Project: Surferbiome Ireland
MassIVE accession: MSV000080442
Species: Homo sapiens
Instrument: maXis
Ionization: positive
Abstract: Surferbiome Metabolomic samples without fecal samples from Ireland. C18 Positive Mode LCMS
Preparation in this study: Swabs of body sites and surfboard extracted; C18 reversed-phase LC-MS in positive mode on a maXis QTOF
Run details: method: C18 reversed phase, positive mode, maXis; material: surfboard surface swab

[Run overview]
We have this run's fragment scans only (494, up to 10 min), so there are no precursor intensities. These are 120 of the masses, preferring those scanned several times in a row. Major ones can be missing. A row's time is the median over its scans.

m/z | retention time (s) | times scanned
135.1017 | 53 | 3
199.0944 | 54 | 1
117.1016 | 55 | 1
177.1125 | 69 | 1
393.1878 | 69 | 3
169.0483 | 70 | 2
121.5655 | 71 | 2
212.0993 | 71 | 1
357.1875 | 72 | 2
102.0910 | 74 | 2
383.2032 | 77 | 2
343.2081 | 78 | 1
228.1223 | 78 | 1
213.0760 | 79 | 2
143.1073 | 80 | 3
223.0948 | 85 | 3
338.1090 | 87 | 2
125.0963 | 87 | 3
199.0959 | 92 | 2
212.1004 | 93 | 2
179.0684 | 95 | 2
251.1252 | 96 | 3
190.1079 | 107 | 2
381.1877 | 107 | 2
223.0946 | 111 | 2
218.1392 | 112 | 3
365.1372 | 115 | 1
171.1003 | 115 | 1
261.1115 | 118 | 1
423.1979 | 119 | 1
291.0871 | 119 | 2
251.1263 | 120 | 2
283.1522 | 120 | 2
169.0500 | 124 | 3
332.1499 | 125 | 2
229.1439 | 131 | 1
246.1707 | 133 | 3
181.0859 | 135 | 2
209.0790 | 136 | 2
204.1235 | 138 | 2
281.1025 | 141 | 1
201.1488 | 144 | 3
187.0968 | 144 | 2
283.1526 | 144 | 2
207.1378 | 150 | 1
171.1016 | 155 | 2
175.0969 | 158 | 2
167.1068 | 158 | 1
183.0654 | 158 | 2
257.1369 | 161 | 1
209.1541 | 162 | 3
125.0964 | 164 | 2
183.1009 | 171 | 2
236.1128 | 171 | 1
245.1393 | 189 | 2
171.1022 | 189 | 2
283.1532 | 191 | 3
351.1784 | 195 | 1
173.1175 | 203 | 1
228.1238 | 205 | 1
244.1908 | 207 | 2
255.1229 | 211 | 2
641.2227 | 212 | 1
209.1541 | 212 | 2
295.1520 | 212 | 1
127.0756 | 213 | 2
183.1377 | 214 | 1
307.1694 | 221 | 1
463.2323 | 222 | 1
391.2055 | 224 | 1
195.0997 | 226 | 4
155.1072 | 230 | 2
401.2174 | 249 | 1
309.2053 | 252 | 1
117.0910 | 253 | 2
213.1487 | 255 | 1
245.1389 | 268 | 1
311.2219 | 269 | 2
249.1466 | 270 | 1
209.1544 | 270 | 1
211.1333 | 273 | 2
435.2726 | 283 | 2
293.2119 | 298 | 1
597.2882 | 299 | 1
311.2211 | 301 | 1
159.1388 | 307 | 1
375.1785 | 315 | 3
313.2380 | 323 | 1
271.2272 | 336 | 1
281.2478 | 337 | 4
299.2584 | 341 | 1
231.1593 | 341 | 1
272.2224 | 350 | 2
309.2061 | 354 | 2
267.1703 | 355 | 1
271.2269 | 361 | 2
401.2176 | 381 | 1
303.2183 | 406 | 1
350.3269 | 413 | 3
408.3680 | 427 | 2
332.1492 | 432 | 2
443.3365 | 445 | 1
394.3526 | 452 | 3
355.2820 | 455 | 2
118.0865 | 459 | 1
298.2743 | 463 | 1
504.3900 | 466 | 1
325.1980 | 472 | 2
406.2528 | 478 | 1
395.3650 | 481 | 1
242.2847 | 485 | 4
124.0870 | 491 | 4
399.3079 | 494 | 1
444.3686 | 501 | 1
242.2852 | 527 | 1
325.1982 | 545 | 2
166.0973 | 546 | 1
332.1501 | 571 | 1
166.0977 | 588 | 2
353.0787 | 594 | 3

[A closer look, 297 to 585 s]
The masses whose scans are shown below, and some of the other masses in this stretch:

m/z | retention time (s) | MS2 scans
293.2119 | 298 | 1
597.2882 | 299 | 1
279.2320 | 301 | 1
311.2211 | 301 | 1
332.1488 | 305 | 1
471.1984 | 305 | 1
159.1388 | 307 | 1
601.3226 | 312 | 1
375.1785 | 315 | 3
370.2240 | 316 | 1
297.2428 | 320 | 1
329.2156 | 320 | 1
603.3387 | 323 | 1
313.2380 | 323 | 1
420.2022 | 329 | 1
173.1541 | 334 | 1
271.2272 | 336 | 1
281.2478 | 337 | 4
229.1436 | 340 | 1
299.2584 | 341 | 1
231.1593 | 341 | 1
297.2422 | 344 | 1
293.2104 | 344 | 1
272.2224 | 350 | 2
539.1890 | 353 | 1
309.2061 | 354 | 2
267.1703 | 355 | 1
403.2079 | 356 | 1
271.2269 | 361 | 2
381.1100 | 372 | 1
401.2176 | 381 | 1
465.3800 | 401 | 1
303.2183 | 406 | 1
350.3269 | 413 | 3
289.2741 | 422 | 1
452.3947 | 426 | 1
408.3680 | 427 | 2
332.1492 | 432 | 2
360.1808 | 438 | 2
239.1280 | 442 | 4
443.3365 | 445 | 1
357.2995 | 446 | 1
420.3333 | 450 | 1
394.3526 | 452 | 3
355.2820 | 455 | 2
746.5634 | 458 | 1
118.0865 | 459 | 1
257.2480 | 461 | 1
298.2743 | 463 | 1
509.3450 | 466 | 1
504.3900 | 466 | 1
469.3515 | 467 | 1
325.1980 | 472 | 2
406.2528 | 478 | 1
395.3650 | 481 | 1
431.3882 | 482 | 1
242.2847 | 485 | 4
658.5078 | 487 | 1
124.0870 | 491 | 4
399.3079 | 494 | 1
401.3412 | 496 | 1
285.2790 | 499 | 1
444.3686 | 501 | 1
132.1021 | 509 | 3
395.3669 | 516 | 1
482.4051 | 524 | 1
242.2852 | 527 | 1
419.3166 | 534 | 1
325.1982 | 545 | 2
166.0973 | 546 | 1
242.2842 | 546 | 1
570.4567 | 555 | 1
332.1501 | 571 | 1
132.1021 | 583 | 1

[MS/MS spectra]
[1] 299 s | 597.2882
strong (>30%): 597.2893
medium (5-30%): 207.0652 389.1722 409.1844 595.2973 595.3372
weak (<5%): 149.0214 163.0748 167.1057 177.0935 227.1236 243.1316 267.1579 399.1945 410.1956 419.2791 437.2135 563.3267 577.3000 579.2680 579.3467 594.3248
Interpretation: Composition C28H46NaO12+; not identified further. This ion alone may not settle the call.

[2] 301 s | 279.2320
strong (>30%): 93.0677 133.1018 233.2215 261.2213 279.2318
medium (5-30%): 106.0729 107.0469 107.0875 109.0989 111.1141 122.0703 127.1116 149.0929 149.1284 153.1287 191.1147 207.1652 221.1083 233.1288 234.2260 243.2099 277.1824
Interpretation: Composition C18H31O2+; not identified further. Some main peaks are unassigned, so the spectrum may be mixed.

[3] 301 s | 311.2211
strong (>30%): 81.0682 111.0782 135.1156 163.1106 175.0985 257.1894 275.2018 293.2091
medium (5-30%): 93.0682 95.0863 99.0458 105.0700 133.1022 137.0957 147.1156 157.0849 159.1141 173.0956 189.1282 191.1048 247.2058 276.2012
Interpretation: Best ion formula, uncertain: C18H31O4+. A better scan would help confirm this.

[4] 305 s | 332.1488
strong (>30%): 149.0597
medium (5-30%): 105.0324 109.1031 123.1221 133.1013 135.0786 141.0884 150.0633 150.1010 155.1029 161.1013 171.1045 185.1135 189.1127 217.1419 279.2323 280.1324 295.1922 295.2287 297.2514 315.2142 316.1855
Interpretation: Composition C18H22NO5+; not identified further. A better scan would help confirm this.
Fragment ions: 189.1127 C9H17O4+ | 149.0597 C9H9O2+ | 133.1013 C10H13+

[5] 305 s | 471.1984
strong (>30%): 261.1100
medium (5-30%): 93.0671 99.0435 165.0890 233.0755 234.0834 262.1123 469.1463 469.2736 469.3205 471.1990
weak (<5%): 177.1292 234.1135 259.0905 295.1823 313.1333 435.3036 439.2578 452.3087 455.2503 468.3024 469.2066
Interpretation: Best ion formula, uncertain: C24H32NaO8+. A better scan would help confirm this.
Fragment ions: 471.1990 precursor | 261.1100 C13H18NaO4+ | 165.0890 C8H14NaO2+ | 99.0435 C5H7O2+

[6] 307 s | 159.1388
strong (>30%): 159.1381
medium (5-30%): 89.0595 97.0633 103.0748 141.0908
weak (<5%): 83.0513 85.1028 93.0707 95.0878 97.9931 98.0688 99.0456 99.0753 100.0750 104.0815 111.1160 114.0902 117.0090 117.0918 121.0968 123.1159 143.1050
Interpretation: Ion C9H19O2+, likely [M+H]+ of C9H18O2; structure open.
Structure candidates for C9H18O2 [M+H]+, most likely first: Methyl n-octanoate, CCCCCCCC(=O)OC (0.24) | Perlargonic acid, CCCCCCCCC(=O)O (0.18) | butyl (2R)-2-methylbutanoate, CCCCOC(=O)C(C)CC (0.05) | none of these (0.53)
Fragment ions: 159.1381 precursor | 123.1159 C9H15+ loss of 2 H2O | 117.0918 C6H13O2+ loss of C3H6 | 111.1160 C8H15+ loss of CH4O2 | 103.0748 C5H11O2+ loss of C4H8 | 93.0707 C7H9+

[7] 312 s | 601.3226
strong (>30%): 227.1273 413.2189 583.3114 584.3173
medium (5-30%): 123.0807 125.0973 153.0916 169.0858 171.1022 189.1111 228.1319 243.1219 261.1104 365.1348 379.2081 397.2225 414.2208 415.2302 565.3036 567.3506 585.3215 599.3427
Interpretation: Mass differences fit H2O to 583.3114. Low-mass fragments fit 171.1022 C9H15O3+. Tentative formulas, best first: C28H50NaO12+, score 0.31.

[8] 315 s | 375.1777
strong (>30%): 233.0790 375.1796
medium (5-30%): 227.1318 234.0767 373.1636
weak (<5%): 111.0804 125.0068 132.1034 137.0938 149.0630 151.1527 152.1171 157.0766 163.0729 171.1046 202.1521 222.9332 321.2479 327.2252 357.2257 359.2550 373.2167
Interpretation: Best ion formula, uncertain: C19H28NaO6+. A better scan would help confirm this.
Fragment ions: 375.1796 precursor | 233.0790 C11H14NaO4+ | 163.0729 C8H12NaO2+ | 137.0938 C7H14NaO+ | 111.0804 C7H11O+

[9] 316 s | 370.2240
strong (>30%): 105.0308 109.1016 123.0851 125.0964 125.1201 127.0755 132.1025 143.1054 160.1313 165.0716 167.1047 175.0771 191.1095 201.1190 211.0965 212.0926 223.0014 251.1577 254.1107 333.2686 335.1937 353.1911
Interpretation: Best ion formula, uncertain: C19H32NO6+. This ion alone may not settle the call. Some main peaks are unassigned, so the spectrum may be mixed.

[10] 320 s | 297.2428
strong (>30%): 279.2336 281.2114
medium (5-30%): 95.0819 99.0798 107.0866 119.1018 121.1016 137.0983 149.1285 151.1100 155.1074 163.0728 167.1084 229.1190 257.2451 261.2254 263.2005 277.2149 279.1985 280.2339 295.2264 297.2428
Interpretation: Composition C18H33O3+; not identified further.
Fragment ions: 297.2428 precursor | 281.2114 C17H29O3+ loss of CH4 | 279.2336 C18H31O2+ loss of H2O | 263.2005 C17H27O2+ | 155.1074 C9H15O2+ | 121.1016 C9H13+ | 99.0798 C6H11O+

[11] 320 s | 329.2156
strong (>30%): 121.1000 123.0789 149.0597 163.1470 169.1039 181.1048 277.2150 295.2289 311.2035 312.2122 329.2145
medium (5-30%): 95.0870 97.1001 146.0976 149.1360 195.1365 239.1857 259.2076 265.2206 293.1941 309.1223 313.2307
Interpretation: Mass differences fit H2O to 311.2035, 2 H2O to 293.1941. Tentative formulas, best first: C18H33O3S+, score 0.43.

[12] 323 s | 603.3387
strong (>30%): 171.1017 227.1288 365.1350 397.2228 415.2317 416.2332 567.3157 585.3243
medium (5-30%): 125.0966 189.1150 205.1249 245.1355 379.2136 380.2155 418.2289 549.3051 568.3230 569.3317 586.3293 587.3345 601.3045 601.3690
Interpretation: Best ion formula, uncertain: C30H51O12+.
Fragment ions: 585.3243 C30H49O11+ loss of H2O | 568.3230 C30H48O10+• | 567.3157 C30H47O10+ loss of 2 H2O | 549.3051 C30H45O9+ loss of 3 H2O | 415.2317 C21H35O8+ | 397.2228 C21H33O7+ | 379.2136 C21H31O6+ | 227.1288 C12H19O4+ | 171.1017 C9H15O3+ | 125.0966 C8H13O+

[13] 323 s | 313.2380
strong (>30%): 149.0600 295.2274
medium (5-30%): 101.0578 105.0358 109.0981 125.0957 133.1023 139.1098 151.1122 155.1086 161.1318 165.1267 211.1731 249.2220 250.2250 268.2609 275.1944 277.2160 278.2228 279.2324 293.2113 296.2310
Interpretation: Composition C18H33O4+; not identified further.
Fragment ions: 295.2274 C18H31O3+ loss of H2O | 278.2228 C18H30O2+• | 277.2160 C18H29O2+ loss of 2 H2O | 249.2220 C17H29O+ loss of CH2O2 + H2O | 165.1267 C11H17O+ | 161.1318 C12H17+ | 151.1122 C10H15O+ | 149.0600 C9H9O2+ | 125.0957 C8H13O+

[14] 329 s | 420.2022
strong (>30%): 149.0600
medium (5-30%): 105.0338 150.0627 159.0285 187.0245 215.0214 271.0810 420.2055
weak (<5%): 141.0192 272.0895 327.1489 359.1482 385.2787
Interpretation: Best ion formula, uncertain: C22H30NO7+.
Fragment ions: 420.2055 precursor | 271.0810 C12H15O7+ | 187.0245 C7H7O6+ | 159.0285 C6H7O5+ | 149.0600 C9H9O2+ | 105.0338 C7H5O+

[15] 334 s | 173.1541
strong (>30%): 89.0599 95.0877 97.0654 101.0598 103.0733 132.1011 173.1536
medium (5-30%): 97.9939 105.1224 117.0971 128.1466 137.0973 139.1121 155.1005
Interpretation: Ion C10H21O2+, likely [M+H]+ of C10H20O2; structure open.

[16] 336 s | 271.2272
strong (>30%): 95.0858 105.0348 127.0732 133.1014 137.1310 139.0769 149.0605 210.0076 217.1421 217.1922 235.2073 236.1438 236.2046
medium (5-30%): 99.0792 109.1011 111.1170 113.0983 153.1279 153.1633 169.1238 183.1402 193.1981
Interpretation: Composition C16H31O3+; not identified further. A better scan would help confirm this. Some main peaks are unassigned, so the spectrum may be mixed.

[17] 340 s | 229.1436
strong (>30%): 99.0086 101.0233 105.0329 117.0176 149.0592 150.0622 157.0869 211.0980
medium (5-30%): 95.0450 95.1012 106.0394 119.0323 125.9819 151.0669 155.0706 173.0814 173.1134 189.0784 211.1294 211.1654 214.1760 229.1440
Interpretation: Composition C12H21O4+; not identified further.
Fragment ions: 229.1440 precursor | 173.0814 C8H13O4+ loss of C4H8 | 157.0869 C8H13O3+ loss of C4H8O | 155.0706 C8H11O3+ loss of C4H10O | 149.0592 C9H9O2+ | 117.0176 C4H5O4+ | 105.0329 C7H5O+ | 101.0233 C4H5O3+ | 99.0086 C4H3O3+

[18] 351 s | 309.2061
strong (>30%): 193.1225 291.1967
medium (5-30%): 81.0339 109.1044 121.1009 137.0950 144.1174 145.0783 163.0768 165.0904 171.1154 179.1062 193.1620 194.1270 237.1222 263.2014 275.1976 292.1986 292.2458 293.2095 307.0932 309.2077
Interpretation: Composition C18H29O4+; not identified further.
Fragment ions: 309.2077 precursor | 291.1967 C18H27O3+ loss of H2O | 263.2014 C17H27O2+ loss of CH2O2 | 193.1225 C12H17O2+ | 179.1062 C11H15O2+ | 165.0904 C10H13O2+ | 121.1009 C9H13+ | 81.0339 C5H5O+

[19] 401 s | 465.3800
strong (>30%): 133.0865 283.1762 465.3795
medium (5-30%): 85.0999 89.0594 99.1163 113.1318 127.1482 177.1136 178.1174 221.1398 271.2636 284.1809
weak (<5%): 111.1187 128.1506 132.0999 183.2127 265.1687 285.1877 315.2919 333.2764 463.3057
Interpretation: Ion C25H53O7+, likely [M+H]+ of C25H52O7; structure open.
Structure candidates for C25H52O7 [M+H]+, most likely first: CCCCCCCCCCCCCOCCOCCOCCOCCOCCOCCO (0.34) | CC(C)CCCCCCCCCCOCCOCCOCCOCCOCCOCCO (0.13) | none of these (0.53)
Fragment ions: 465.3795 precursor | 283.1762 C12H27O7+ | 271.2636 C17H35O2+ | 127.1482 C9H19+ | 113.1318 C8H17+ | 99.1163 C7H15+

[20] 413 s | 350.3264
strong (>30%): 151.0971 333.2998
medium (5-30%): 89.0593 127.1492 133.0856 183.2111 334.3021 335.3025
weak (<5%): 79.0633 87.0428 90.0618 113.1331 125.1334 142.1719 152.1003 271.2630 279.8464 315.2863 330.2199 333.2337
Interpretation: Ion C19H44NO4+, likely [M+NH4]+ of C19H40O4; structure open.
Structure candidates for C19H40O4 [M+NH4]+, most likely first: 2-[2-(2-tridecoxyethoxy)ethoxy]ethanol, CCCCCCCCCCCCCOCCOCCOCCO (0.50) | none of these (0.50)
Fragment ions: 333.2998 C19H41O4+ loss of NH3 | 271.2630 C17H35O2+ | 183.2111 C13H27+ | 151.0971 C6H15O4+ | 113.1331 C8H17+

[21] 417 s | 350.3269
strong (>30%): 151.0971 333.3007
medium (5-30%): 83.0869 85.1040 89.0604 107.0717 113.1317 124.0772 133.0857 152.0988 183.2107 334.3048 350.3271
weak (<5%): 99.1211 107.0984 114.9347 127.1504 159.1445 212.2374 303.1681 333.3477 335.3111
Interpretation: Ion C19H44NO4+, likely [M+NH4]+ of C19H40O4; structure open.
Structure candidates for C19H40O4 [M+NH4]+, most likely first: 2-[2-(2-tridecoxyethoxy)ethoxy]ethanol, CCCCCCCCCCCCCOCCOCCOCCO (0.50) | none of these (0.50)
Fragment ions: 350.3271 precursor | 333.3007 C19H41O4+ loss of NH3 | 183.2107 C13H27+ | 151.0971 C6H15O4+ | 113.1317 C8H17+

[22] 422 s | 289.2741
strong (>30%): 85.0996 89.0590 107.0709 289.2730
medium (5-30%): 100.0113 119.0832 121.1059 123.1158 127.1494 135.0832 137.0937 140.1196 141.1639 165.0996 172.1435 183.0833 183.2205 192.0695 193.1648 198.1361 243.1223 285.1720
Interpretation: Best ion formula, uncertain: C17H37O3+. Some main peaks are unassigned, so the spectrum may be mixed.

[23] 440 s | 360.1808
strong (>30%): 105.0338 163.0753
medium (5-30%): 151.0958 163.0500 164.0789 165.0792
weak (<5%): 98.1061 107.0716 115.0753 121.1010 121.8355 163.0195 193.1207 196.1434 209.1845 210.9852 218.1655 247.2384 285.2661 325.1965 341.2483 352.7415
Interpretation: Composition C20H26NO5+; not identified further.
Fragment ions: 163.0753 C10H11O2+ | 151.0958 C6H15O4+ | 105.0338 C7H5O+

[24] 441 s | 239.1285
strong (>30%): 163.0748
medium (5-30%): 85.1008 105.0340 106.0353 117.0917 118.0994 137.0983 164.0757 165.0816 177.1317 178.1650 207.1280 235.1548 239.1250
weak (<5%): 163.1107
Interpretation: Ion C13H19O4+, likely [M+H]+ of C13H18O4; structure open. Class: Benzene and substituted derivatives.
Fragment ions: 239.1250 precursor | 163.0748 C10H11O2+ loss of C3H8O2 | 117.0917 C6H13O2+ | 105.0340 C7H5O+ | 85.1008 C6H13+

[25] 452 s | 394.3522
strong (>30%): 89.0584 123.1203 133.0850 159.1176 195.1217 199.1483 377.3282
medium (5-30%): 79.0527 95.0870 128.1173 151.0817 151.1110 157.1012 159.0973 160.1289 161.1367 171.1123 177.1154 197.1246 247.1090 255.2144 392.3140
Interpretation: Best ion formula, uncertain: C21H48NO5+.

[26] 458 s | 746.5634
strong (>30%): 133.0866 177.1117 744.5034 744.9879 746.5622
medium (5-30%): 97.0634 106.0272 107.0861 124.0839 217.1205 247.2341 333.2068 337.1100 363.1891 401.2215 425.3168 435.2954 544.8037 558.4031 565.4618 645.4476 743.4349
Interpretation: Best ion formula, uncertain: C37H80NO13+.

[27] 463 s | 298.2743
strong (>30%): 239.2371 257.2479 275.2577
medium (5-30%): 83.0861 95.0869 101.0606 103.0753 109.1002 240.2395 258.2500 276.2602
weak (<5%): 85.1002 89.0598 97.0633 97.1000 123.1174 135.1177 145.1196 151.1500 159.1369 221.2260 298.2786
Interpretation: Composition C18H36NO2+; not identified further.
Fragment ions: 257.2479 C16H33O2+ loss of C2H3N | 239.2371 C16H31O+ loss of C2H5NO | 221.2260 C16H29+ loss of C2H7NO2 | 123.1174 C9H15+ | 109.1002 C8H13+ | 103.0753 C5H11O2+ | 101.0606 C5H9O2+ | 85.1002 C6H13+ | 83.0861 C6H11+

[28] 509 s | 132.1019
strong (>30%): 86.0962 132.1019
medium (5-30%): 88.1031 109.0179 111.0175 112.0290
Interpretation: Ion C6H14NO2+, likely [M+H]+ of C6H13NO2; structure open.
Structure candidates for C6H13NO2 [M+H]+, most likely first: Isoleucine, CCC(C)C(N)C(=O)O (0.20) | Leucine, CC(C)CC(N)C(=O)O (0.05) | none of these (0.75)
Fragment ions: 132.1019 precursor | 86.0962 C5H12N+ loss of CH2O2

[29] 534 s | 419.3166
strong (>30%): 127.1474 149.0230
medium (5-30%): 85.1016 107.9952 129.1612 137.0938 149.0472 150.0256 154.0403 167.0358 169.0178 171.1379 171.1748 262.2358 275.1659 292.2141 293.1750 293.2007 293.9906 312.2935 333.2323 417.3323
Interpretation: Composition C26H43O4+; not identified further.
Structure candidates for C26H42O4 [M+H]+, most likely first: Diisononyl phthalate, CC(C)CCCCCCOC(=O)c1ccccc1C(=O)OCCCCCCC(C)C (0.09) | bis(4,6-dimethylheptan-2-yl) benzene-1,2-dicarboxylate, CC(C)CC(C)CC(C)OC(=O)c1ccccc1C(=O)OC(C)CC(C)CC(C)C (0.08) | Di(2,6-dimethyl-4-heptyl) phthalate, CC(C)CC(CC(C)C)OC(=O)c1ccccc1C(=O)OC(CC(C)C)CC(C)C (0.05) | Bis(3,5,5-trimethylhexyl) phthalate, CC(CCOC(=O)c1ccccc1C(=O)OCCC(C)CC(C)(C)C)CC(C)(C)C (0.03) | none of these (0.75)
Fragment ions: 293.1750 C17H25O4+ | 275.1659 C17H23O3+ | 171.1748 C11H23O+ | 171.1379 C10H19O2+ | 149.0230 C8H5O3+ | 127.1474 C9H19+ | 85.1016 C6H13+

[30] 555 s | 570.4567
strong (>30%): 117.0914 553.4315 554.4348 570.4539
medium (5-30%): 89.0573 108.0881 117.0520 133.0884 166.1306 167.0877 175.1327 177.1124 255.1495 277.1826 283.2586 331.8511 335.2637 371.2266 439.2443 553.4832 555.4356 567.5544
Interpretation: Best ion formula, uncertain: C29H64NO9+. The call may need more than this one scan.

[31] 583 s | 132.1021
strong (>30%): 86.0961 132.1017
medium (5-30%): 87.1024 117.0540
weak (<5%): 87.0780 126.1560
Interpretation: Ion C6H14NO2+, likely [M+H]+ of C6H13NO2; structure open. Class: Carboxylic acids and derivatives.
Structure candidates for C6H13NO2 [M+H]+, most likely first: Leucine, CC(C)CC(N)C(=O)O (0.26) | Isoleucine, CCC(C)C(N)C(=O)O (0.04) | none of these (0.70)
Fragment ions: 132.1017 precursor | 86.0961 C5H12N+ loss of CH2O2

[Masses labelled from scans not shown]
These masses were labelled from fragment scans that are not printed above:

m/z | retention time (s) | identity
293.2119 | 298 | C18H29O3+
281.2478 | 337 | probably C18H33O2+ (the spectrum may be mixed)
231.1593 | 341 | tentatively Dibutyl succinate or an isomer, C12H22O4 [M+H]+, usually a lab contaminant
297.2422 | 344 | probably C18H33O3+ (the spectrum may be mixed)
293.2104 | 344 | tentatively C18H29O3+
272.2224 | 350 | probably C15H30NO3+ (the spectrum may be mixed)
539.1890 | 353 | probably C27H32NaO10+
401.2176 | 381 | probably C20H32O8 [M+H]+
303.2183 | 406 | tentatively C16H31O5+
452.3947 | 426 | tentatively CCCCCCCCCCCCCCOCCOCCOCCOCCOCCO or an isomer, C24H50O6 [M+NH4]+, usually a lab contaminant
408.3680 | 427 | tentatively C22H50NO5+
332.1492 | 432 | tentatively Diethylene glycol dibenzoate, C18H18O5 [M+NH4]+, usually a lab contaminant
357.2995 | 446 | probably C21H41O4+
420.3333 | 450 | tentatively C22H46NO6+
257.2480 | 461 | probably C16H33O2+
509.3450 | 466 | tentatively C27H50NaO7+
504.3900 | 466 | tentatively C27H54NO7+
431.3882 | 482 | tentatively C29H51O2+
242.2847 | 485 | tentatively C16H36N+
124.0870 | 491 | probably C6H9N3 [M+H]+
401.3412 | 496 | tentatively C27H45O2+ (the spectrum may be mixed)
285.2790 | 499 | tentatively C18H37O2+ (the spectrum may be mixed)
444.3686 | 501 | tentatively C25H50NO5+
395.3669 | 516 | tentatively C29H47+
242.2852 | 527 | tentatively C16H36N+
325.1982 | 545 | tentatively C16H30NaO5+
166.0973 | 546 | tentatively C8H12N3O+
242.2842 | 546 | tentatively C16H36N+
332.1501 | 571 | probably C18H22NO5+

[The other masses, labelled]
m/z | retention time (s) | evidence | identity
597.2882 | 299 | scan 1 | probably C28H46NaO12+
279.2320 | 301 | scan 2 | probably C18H31O2+ (the spectrum may be mixed)
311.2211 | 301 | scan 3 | tentatively C18H31O4+
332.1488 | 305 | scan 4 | probably C18H22NO5+
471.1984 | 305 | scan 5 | tentatively C24H32NaO8+
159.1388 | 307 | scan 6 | probably C9H18O2 [M+H]+
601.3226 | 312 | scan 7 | unlabelled
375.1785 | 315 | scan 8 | tentatively C19H28NaO6+
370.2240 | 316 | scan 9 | tentatively C19H32NO6+ (the spectrum may be mixed)
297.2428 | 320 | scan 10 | C18H33O3+
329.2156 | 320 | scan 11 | unlabelled
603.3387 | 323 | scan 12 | tentatively C30H51O12+
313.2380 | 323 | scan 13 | C18H33O4+
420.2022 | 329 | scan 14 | tentatively C22H30NO7+
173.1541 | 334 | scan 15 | probably C10H20O2 [M+H]+
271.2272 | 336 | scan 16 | probably C16H31O3+ (the spectrum may be mixed)
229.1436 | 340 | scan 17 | C12H21O4+
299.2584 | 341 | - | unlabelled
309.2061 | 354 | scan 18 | C18H29O4+
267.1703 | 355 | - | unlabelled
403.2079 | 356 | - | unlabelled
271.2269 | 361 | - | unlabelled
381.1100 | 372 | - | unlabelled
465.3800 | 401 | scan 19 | probably C25H52O7 [M+H]+
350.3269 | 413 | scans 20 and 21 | probably C19H40O4 [M+NH4]+
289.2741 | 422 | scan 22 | tentatively C17H37O3+ (the spectrum may be mixed)
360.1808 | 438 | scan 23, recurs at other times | C20H26NO5+ (perhaps background, or a peak's tail)
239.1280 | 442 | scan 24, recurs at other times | probably C13H18O4 [M+H]+ (perhaps background, or a peak's tail)
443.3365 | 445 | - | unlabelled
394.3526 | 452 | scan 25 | tentatively C21H48NO5+
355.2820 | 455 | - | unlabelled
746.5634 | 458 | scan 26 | tentatively C37H80NO13+
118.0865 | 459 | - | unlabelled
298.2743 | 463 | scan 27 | C18H36NO2+
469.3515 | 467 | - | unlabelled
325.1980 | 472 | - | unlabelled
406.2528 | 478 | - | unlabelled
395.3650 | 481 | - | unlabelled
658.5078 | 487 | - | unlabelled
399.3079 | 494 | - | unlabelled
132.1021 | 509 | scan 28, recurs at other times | probably C6H13NO2 [M+H]+ (perhaps background, or a peak's tail)
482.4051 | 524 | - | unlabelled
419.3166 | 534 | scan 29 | C26H43O4+
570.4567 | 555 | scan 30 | tentatively C29H64NO9+
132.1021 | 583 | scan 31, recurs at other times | probably C6H13NO2 [M+H]+ (perhaps background, or a peak's tail)